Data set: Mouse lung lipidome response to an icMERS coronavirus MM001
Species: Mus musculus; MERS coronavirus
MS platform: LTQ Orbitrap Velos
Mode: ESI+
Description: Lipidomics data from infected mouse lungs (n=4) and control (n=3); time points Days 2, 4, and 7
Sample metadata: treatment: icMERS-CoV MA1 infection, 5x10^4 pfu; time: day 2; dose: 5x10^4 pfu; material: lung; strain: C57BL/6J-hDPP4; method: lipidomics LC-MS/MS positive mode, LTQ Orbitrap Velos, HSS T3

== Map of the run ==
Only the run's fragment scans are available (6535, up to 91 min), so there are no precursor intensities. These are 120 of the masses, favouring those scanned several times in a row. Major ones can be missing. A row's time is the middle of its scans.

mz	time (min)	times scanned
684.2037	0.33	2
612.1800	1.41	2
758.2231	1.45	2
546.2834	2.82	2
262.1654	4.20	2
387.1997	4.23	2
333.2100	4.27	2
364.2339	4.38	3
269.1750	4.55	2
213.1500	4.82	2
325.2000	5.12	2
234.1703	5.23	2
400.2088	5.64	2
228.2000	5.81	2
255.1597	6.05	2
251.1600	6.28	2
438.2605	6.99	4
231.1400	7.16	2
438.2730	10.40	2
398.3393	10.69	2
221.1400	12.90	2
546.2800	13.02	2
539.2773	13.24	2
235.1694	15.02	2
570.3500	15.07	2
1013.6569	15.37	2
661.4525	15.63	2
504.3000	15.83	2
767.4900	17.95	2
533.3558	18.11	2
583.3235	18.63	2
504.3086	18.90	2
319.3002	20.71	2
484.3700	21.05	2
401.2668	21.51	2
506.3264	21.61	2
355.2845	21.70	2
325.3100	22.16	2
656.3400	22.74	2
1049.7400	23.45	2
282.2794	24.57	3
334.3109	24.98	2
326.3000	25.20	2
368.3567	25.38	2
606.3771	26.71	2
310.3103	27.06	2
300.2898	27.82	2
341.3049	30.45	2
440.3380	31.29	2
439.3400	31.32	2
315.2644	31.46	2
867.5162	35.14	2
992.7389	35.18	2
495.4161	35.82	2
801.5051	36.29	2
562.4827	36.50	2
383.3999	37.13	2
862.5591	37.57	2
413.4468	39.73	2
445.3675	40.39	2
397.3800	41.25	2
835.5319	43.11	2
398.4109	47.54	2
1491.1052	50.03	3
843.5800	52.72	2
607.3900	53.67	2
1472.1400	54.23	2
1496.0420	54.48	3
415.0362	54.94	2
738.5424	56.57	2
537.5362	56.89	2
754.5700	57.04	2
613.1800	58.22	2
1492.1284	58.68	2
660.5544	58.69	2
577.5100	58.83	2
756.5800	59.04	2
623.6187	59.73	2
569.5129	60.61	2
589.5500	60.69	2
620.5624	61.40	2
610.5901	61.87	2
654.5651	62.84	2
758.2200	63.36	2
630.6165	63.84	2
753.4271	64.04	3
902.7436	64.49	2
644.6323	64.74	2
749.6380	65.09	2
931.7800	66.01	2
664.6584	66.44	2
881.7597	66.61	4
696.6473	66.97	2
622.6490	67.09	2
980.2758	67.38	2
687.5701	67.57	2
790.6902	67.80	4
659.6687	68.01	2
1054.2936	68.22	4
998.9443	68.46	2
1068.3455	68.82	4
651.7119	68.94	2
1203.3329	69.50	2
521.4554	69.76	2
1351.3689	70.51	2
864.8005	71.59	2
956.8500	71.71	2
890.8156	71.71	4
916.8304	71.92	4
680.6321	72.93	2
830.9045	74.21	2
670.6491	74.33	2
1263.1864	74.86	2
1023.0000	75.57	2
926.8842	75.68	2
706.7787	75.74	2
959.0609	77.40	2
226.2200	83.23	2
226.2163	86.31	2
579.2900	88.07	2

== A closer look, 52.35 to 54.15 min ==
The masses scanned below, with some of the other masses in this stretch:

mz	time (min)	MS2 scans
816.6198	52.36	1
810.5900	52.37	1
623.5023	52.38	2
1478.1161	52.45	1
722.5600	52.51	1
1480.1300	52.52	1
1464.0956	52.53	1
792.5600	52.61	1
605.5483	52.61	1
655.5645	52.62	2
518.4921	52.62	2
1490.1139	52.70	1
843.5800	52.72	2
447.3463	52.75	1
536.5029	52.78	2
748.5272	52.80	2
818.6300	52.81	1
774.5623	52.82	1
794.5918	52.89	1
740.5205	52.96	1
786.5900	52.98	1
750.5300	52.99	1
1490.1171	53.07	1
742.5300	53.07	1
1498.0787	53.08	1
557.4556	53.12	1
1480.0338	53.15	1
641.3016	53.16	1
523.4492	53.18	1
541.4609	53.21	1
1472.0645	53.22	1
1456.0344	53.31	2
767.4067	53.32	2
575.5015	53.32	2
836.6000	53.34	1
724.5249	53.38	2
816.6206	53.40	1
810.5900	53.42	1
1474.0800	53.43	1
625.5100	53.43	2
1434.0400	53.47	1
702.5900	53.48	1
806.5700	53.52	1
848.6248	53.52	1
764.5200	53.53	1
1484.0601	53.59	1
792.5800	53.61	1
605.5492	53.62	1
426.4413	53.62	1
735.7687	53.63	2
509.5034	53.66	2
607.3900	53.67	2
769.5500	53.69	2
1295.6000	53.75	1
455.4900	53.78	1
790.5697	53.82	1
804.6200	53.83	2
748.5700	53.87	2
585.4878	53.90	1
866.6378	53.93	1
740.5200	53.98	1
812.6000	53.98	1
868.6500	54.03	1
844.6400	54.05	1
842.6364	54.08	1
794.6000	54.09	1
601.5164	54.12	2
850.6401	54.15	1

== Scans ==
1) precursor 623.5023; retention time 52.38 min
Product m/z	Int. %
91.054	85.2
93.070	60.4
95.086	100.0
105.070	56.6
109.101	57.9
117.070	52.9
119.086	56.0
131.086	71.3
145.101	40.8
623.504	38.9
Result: Ion C41H67O4+, likely [M+H-H2O]+ of C41H68O5; structure open. Likely class: Glycerolipids.
Peak assignments:
  91.054 = C7H7+
  93.070 = C7H9+
  95.086 = C7H11+
  105.070 = C8H9+
  109.101 = C8H13+
  117.070 = C9H9+
  119.086 = C9H11+
  131.086 = C10H11+
  145.101 = C11H13+
  623.504 = C41H67O4+ (precursor)

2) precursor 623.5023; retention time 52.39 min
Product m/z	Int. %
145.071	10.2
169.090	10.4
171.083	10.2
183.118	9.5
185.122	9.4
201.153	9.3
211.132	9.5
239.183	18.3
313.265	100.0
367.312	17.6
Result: Composition C41H67O4+; not identified further. A better scan would help confirm this. Much of the strong signal is not assigned to this ion.

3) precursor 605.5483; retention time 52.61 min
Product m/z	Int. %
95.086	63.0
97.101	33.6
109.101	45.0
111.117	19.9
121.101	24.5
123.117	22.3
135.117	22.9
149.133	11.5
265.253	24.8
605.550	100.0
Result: Ion C39H73O4+, likely [M+H-H2O]+ of C39H74O5; structure open. Likely class: Glycerolipids.
Peak assignments:
  95.086 = C7H11+
  97.101 = C7H13+
  109.101 = C8H13+
  111.117 = C8H15+
  121.101 = C9H13+
  123.117 = C9H15+
  135.117 = C10H15+
  149.133 = C11H17+
  265.253 = C18H33O+
  605.550 = C39H73O4+ (precursor)

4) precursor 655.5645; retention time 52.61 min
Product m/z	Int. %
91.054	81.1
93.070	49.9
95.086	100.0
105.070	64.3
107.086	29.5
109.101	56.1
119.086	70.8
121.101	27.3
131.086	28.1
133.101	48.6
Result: Ion C43H75O4+, likely [M+H-H2O]+ of C43H76O5; structure open. Likely class: Glycerolipids.
Peak assignments:
  91.054 = C7H7+
  93.070 = C7H9+
  95.086 = C7H11+
  105.070 = C8H9+
  107.086 = C8H11+
  109.101 = C8H13+
  119.086 = C9H11+
  121.101 = C9H13+
  131.086 = C10H11+
  133.101 = C10H13+

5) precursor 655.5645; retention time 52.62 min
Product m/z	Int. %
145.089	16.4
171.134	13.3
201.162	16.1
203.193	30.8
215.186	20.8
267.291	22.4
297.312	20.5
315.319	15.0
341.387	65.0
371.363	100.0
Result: Composition C43H75O4+; not identified further. A better scan would help confirm this.

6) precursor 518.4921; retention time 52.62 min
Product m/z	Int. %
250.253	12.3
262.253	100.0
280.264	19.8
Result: Composition C34H64NO2+; not identified further. Likely class: Sphingolipids.
Peak assignments:
  250.253 = C17H32N+
  262.253 = C18H32N+
  280.264 = C18H34NO+

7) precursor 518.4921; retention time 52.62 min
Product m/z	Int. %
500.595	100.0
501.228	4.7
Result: Composition C34H64NO2+; not identified further. A better scan would help confirm this. Much of the strong signal is not assigned to this ion.

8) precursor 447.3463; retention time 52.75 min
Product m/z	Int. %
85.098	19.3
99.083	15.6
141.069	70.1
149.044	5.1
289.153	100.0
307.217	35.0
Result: Tentative composition C28H47O4+. Much of the strong signal is not assigned to this ion.

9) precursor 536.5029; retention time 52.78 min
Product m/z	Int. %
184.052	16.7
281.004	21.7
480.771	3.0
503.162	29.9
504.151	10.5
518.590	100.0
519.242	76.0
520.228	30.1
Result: Likely siloxane background ion. A better scan would help confirm this.

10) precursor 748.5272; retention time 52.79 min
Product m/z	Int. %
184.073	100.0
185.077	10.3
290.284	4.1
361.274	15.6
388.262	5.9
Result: Tentative composition C43H75NO7P+. Likely class: Glycerophospholipids.
Peak assignments:
  184.073 = C5H15NO4P+
  290.284 = C20H36N+
  361.274 = C23H37O3+

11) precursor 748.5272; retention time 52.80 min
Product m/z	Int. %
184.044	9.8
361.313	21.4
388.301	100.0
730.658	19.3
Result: Ion C43H75NO7P+, likely [M+H]+ of C43H74NO7P; structure open. Likely class: Glycerophospholipids. A better scan would help confirm this.
Peak assignments:
  361.313 = C24H41O2+
  388.301 = C28H38N+

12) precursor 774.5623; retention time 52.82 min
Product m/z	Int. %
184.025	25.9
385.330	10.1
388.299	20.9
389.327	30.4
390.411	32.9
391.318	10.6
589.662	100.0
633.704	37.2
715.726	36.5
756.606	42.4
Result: Tentative composition C42H81NO9P+. Much of the strong signal is not assigned to this ion.

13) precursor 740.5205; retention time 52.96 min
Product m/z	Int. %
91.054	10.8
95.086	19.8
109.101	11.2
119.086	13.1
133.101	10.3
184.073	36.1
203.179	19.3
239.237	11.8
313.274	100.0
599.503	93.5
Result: Composition C41H75NO8P+; not identified further. Likely class: Glycerophospholipids.
Peak assignments:
  91.054 = C7H7+
  95.086 = C7H11+
  109.101 = C8H13+
  119.086 = C9H11+
  133.101 = C10H13+
  184.073 = C5H15NO4P+
  203.179 = C15H23+
  239.237 = C16H31O+
  313.274 = C19H37O3+
  599.503 = C39H67O4+

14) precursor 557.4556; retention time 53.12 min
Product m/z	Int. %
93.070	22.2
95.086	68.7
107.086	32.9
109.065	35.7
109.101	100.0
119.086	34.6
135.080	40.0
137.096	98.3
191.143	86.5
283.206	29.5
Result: Composition C36H61O4+; not identified further.
Peak assignments:
  93.070 = C7H9+
  95.086 = C7H11+
  107.086 = C8H11+
  109.065 = C7H9O+
  109.101 = C8H13+
  119.086 = C9H11+
  135.080 = C9H11O+
  137.096 = C9H13O+
  191.143 = C13H19O+
  283.206 = C20H27O+

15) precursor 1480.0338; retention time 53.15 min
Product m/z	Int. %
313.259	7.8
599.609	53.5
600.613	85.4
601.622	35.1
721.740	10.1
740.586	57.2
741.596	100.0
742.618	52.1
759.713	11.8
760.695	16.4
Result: Tentative composition C82H149N2O16P2+. Another ion of the same compound would help confirm this. Much of the strong signal is not assigned to this ion.

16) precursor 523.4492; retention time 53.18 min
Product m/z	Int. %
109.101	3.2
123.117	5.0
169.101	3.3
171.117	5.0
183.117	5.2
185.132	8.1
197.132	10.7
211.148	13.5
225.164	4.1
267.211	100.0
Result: Composition C36H59O2+; not identified further.
Peak assignments:
  123.117 = C9H15+
  171.117 = C13H15+
  183.117 = C14H15+
  185.132 = C14H17+
  197.132 = C15H17+
  211.148 = C16H19+
  225.164 = C17H21+
  267.211 = C20H27+
Chance of each structure:
  CCCCCCCCCCCCCCCC(=O)OCC=C(C)C=CC=C(C)C#CC1=C(C)CCCC1(C)C as [M+H]+ (in silico): 0.07
  CCCCCCCCCCCCCCCC(=O)OCC=C(C)C(O)C#CC(C)=CCC1=C(C)CCCC1(C)C as [M+H-H2O]+: 0.03
  none of these: 0.90

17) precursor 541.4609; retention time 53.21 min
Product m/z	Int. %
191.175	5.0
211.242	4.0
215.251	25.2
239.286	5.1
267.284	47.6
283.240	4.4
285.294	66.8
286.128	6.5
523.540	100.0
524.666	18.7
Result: Tentative composition C36H61O3+. Another ion of the same compound would help confirm this. Much of the strong signal is not assigned to this ion.

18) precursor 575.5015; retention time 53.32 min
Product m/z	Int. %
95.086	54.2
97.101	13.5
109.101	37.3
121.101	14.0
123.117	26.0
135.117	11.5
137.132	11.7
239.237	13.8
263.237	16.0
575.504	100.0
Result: Ion C37H67O4+, likely [M+H-H2O]+ of C37H68O5; structure open. Likely class: Glycerolipids.
Peak assignments:
  95.086 = C7H11+
  97.101 = C7H13+
  109.101 = C8H13+
  121.101 = C9H13+
  123.117 = C9H15+
  135.117 = C10H15+
  137.132 = C10H17+
  239.237 = C16H31O+
  263.237 = C18H31O+
  575.504 = C37H67O4+ (precursor)

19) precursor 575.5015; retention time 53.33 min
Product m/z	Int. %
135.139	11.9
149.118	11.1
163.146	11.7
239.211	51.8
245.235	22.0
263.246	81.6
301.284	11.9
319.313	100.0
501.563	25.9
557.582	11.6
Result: Composition C37H67O4+; not identified further. A better scan would help confirm this.

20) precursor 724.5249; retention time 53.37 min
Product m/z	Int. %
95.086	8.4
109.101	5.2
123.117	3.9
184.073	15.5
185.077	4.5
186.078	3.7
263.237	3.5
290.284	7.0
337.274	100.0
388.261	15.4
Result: Tentatively the lipid PE O-36:5 (C41H74NO7P, [M+H]+).
Peak assignments:
  95.086 = C7H11+
  109.101 = C8H13+
  184.073 = C5H15NO4P+
  290.284 = C20H36N+
  337.274 = C21H37O3+

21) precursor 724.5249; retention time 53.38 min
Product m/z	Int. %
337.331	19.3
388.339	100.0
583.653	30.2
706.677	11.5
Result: Tentatively the lipid PE 36:3 (C41H76NO8P, [M+H-H2O]+).
Peak assignments:
  388.339 = C22H46NO4+

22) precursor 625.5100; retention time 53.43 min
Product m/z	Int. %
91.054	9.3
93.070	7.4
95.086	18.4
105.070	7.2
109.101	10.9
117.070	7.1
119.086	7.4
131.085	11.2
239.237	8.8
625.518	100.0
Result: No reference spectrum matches. Formula: undetermined. Fragments with one fitting formula: 131.085 C10H11+, 119.086 C9H11+, 117.070 C9H9+, 109.101 C8H13+, 105.070 C8H9+, 95.086 C7H11+, 93.070 C7H9+, 91.054 C7H7+. Possible markers: 91.054 (benzyl or tropylium).

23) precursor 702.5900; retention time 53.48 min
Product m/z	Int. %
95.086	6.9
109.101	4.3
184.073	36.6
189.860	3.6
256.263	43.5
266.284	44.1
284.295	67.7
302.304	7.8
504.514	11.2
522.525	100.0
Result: HexCer 34:0;O2, C40H79NO8, [M+H]+ (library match). Belongs to hexosylceramide.
Peak assignments:
  95.086 = C7H11+
  256.263 = C16H34NO+
  266.284 = C18H36N+
  284.295 = C18H38NO+
  302.304 = C18H40NO2+
  504.514 = C34H66NO+
  522.525 = C34H68NO2+

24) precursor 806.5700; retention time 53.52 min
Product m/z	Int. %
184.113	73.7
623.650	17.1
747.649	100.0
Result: Tentative composition C46H81NO8P+. Much of the strong signal is not assigned to this ion.

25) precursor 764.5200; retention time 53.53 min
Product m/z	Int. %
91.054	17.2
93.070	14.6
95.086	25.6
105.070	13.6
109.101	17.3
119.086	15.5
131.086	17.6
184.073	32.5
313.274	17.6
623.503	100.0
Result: Composition C43H75NO8P+; not identified further. Likely class: Glycerophospholipids.
Peak assignments:
  91.054 = C7H7+
  93.070 = C7H9+
  95.086 = C7H11+
  105.070 = C8H9+
  109.101 = C8H13+
  119.086 = C9H11+
  131.086 = C10H11+
  184.073 = C5H15NO4P+
  313.274 = C19H37O3+
  623.503 = C41H67O4+

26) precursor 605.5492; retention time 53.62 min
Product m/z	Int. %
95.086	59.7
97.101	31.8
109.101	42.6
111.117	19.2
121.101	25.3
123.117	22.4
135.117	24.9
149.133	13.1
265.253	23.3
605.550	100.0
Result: Ion C39H73O4+, likely [M+H-H2O]+ of C39H74O5; structure open. Likely class: Glycerolipids.
Peak assignments:
  95.086 = C7H11+
  97.101 = C7H13+
  109.101 = C8H13+
  111.117 = C8H15+
  121.101 = C9H13+
  123.117 = C9H15+
  135.117 = C10H15+
  149.133 = C11H17+
  265.253 = C18H33O+
  605.550 = C39H73O4+ (precursor)

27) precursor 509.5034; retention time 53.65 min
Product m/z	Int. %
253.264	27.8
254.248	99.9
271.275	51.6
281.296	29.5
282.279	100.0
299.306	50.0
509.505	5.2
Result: [M+H]+ of C32H64N2O2; probably N-[2-(tetradecanoylamino)ethyl]hexadecanamide, CCCCCCCCCCCCCCCC(=O)NCCNC(=O)CCCCCCCCCCCCC or a near isomer. Likely class: Fatty Acyls.
Peak assignments:
  253.264 = C16H33N2+
  254.248 = C16H32NO+
  271.275 = C16H35N2O+
  281.296 = C18H37N2+
  282.279 = C18H36NO+
  299.306 = C18H39N2O+
  509.505 = C32H65N2O2+ (precursor)

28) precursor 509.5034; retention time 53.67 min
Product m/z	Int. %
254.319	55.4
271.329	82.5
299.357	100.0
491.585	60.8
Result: Composition C32H65N2O2+; not identified further. A better scan would help confirm this. Much of the strong signal is not assigned to this ion.

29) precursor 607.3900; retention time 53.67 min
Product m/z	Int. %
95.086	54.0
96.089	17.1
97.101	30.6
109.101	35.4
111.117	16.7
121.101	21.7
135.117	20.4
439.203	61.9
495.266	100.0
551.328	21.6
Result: Ion C38H56O4P+, likely [M+H]+ of C38H55O4P; structure open.
Peak assignments:
  95.086 = C7H11+
  97.101 = C7H13+
  109.101 = C8H13+
  111.117 = C8H15+
  121.101 = C9H13+
  135.117 = C10H15+
  439.203 = C26H32O4P+
  495.266 = C30H40O4P+
  551.328 = C34H48O4P+ loss of C4H8
Chance of each structure for C38H55O4P [M+H]+:
  CC(C)(C)c1ccc(OP(=O)(Oc2ccc(C(C)(C)C)cc2C(C)(C)C)Oc2ccc(C(C)(C)C)cc2C(C)(C)C)cc1 (in silico): 0.15
  (2-tert-butylphenyl) bis(2,4-ditert-butylphenyl) phosphate, CC(C)(C)c1ccc(OP(=O)(Oc2ccccc2C(C)(C)C)Oc2ccc(C(C)(C)C)cc2C(C)(C)C)c(C(C)(C)C)c1: 0.06
  none of these: 0.79

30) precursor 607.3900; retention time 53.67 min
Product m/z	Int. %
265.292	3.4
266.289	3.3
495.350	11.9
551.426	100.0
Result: Tentative composition C38H56O4P+. A better scan would help confirm this.

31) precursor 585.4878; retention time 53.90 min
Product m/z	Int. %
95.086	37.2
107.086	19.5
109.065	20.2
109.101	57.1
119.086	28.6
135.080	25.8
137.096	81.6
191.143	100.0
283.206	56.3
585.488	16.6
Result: Tentative composition C38H65O4+.
Peak assignments:
  95.086 = C7H11+
  107.086 = C8H11+
  109.065 = C7H9O+
  109.101 = C8H13+
  119.086 = C9H11+
  135.080 = C9H11O+
  137.096 = C9H13O+
  191.143 = C13H19O+
  283.206 = C20H27O+
  585.488 = C38H65O4+ (precursor)

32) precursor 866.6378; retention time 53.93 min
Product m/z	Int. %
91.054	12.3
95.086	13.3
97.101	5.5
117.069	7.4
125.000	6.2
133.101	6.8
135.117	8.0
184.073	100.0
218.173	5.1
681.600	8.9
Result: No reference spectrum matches. Formula: undetermined. Fragments with one fitting formula: 135.117 C10H15+, 133.101 C10H13+, 97.101 C7H13+, 95.086 C7H11+, 91.054 C7H7+.

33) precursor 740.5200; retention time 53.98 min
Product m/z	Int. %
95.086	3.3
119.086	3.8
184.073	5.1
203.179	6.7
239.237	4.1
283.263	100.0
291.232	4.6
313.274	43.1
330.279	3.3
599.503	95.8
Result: Composition C41H75NO8P+; not identified further. Likely class: Glycerophospholipids.
Peak assignments:
  184.073 = C5H15NO4P+
  203.179 = C15H23+
  239.237 = C16H31O+
  283.263 = C18H35O2+
  291.232 = C19H31O2+
  313.274 = C19H37O3+
  599.503 = C39H67O4+

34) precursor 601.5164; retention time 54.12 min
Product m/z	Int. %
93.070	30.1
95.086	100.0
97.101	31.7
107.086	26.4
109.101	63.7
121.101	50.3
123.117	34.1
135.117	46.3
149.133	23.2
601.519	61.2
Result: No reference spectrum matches. Formula candidates: C39H69O4+, score 0.49. Fragments with one fitting formula: 149.133 C11H17+, 135.117 C10H15+, 123.117 C9H15+, 121.101 C9H13+, 109.101 C8H13+, 107.086 C8H11+, 97.101 C7H13+, 95.086 C7H11+, 93.070 C7H9+.

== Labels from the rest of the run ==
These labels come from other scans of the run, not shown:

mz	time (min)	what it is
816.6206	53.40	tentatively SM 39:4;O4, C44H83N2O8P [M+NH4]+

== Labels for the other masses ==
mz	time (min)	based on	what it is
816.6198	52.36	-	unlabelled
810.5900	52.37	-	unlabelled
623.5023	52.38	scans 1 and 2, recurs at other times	probably C41H68O5 [M+H-H2O]+ (perhaps background, or a peak's tail)
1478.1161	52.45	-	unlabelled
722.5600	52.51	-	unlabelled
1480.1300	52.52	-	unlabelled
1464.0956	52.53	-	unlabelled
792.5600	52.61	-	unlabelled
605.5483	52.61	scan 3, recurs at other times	probably C39H74O5 [M+H-H2O]+ (perhaps background, or a peak's tail)
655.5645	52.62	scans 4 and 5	probably C43H76O5 [M+H-H2O]+
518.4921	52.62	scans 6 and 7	C34H64NO2+
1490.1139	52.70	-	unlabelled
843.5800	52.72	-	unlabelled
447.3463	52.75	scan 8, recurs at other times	tentatively C28H47O4+ (the spectrum may be mixed) (perhaps background, or a peak's tail)
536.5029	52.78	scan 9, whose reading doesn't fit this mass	unlabelled
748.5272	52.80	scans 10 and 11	probably C43H74NO7P [M+H]+
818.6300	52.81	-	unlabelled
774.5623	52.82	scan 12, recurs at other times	tentatively C42H81NO9P+ (the spectrum may be mixed) (perhaps background, or a peak's tail)
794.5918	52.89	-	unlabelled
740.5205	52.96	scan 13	C41H75NO8P+
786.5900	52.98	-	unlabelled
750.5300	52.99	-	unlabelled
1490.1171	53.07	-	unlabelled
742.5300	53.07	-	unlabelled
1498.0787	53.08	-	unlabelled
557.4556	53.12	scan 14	C36H61O4+
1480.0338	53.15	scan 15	tentatively C82H149N2O16P2+ (the spectrum may be mixed)
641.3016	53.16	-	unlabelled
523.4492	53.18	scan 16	C36H59O2+
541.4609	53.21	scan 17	tentatively C36H61O3+ (the spectrum may be mixed)
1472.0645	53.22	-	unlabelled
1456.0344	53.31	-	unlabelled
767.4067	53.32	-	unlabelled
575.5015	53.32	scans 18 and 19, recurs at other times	probably C37H68O5 [M+H-H2O]+ (perhaps background, or a peak's tail)
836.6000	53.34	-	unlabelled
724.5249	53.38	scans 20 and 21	tentatively PE O-36:5, C41H74NO7P [M+H]+
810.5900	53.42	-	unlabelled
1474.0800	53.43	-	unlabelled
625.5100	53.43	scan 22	unlabelled
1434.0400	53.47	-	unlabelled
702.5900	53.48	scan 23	putatively HexCer 34:0;O2, C40H79NO8 [M+H]+
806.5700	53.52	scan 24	tentatively C46H81NO8P+ (the spectrum may be mixed)
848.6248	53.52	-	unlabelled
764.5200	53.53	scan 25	C43H75NO8P+
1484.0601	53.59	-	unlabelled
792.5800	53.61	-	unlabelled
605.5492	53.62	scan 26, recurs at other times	probably C39H74O5 [M+H-H2O]+ (perhaps background, or a peak's tail)
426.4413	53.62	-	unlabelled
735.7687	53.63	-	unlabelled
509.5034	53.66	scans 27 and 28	likely N-[2-(tetradecanoylamino)ethyl]hexadecanamide or an isomer, C32H64N2O2 [M+H]+, usually a lab contaminant
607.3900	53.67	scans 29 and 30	probably C38H55O4P [M+H]+
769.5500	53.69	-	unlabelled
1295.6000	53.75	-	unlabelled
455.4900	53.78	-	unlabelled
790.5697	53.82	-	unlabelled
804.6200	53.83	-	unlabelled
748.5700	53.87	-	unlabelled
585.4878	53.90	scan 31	tentatively C38H65O4+
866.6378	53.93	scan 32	unlabelled
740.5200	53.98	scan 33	C41H75NO8P+
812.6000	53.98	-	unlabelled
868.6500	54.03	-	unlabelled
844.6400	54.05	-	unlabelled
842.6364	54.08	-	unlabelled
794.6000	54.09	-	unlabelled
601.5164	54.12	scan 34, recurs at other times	unlabelled (perhaps background, or a peak's tail)
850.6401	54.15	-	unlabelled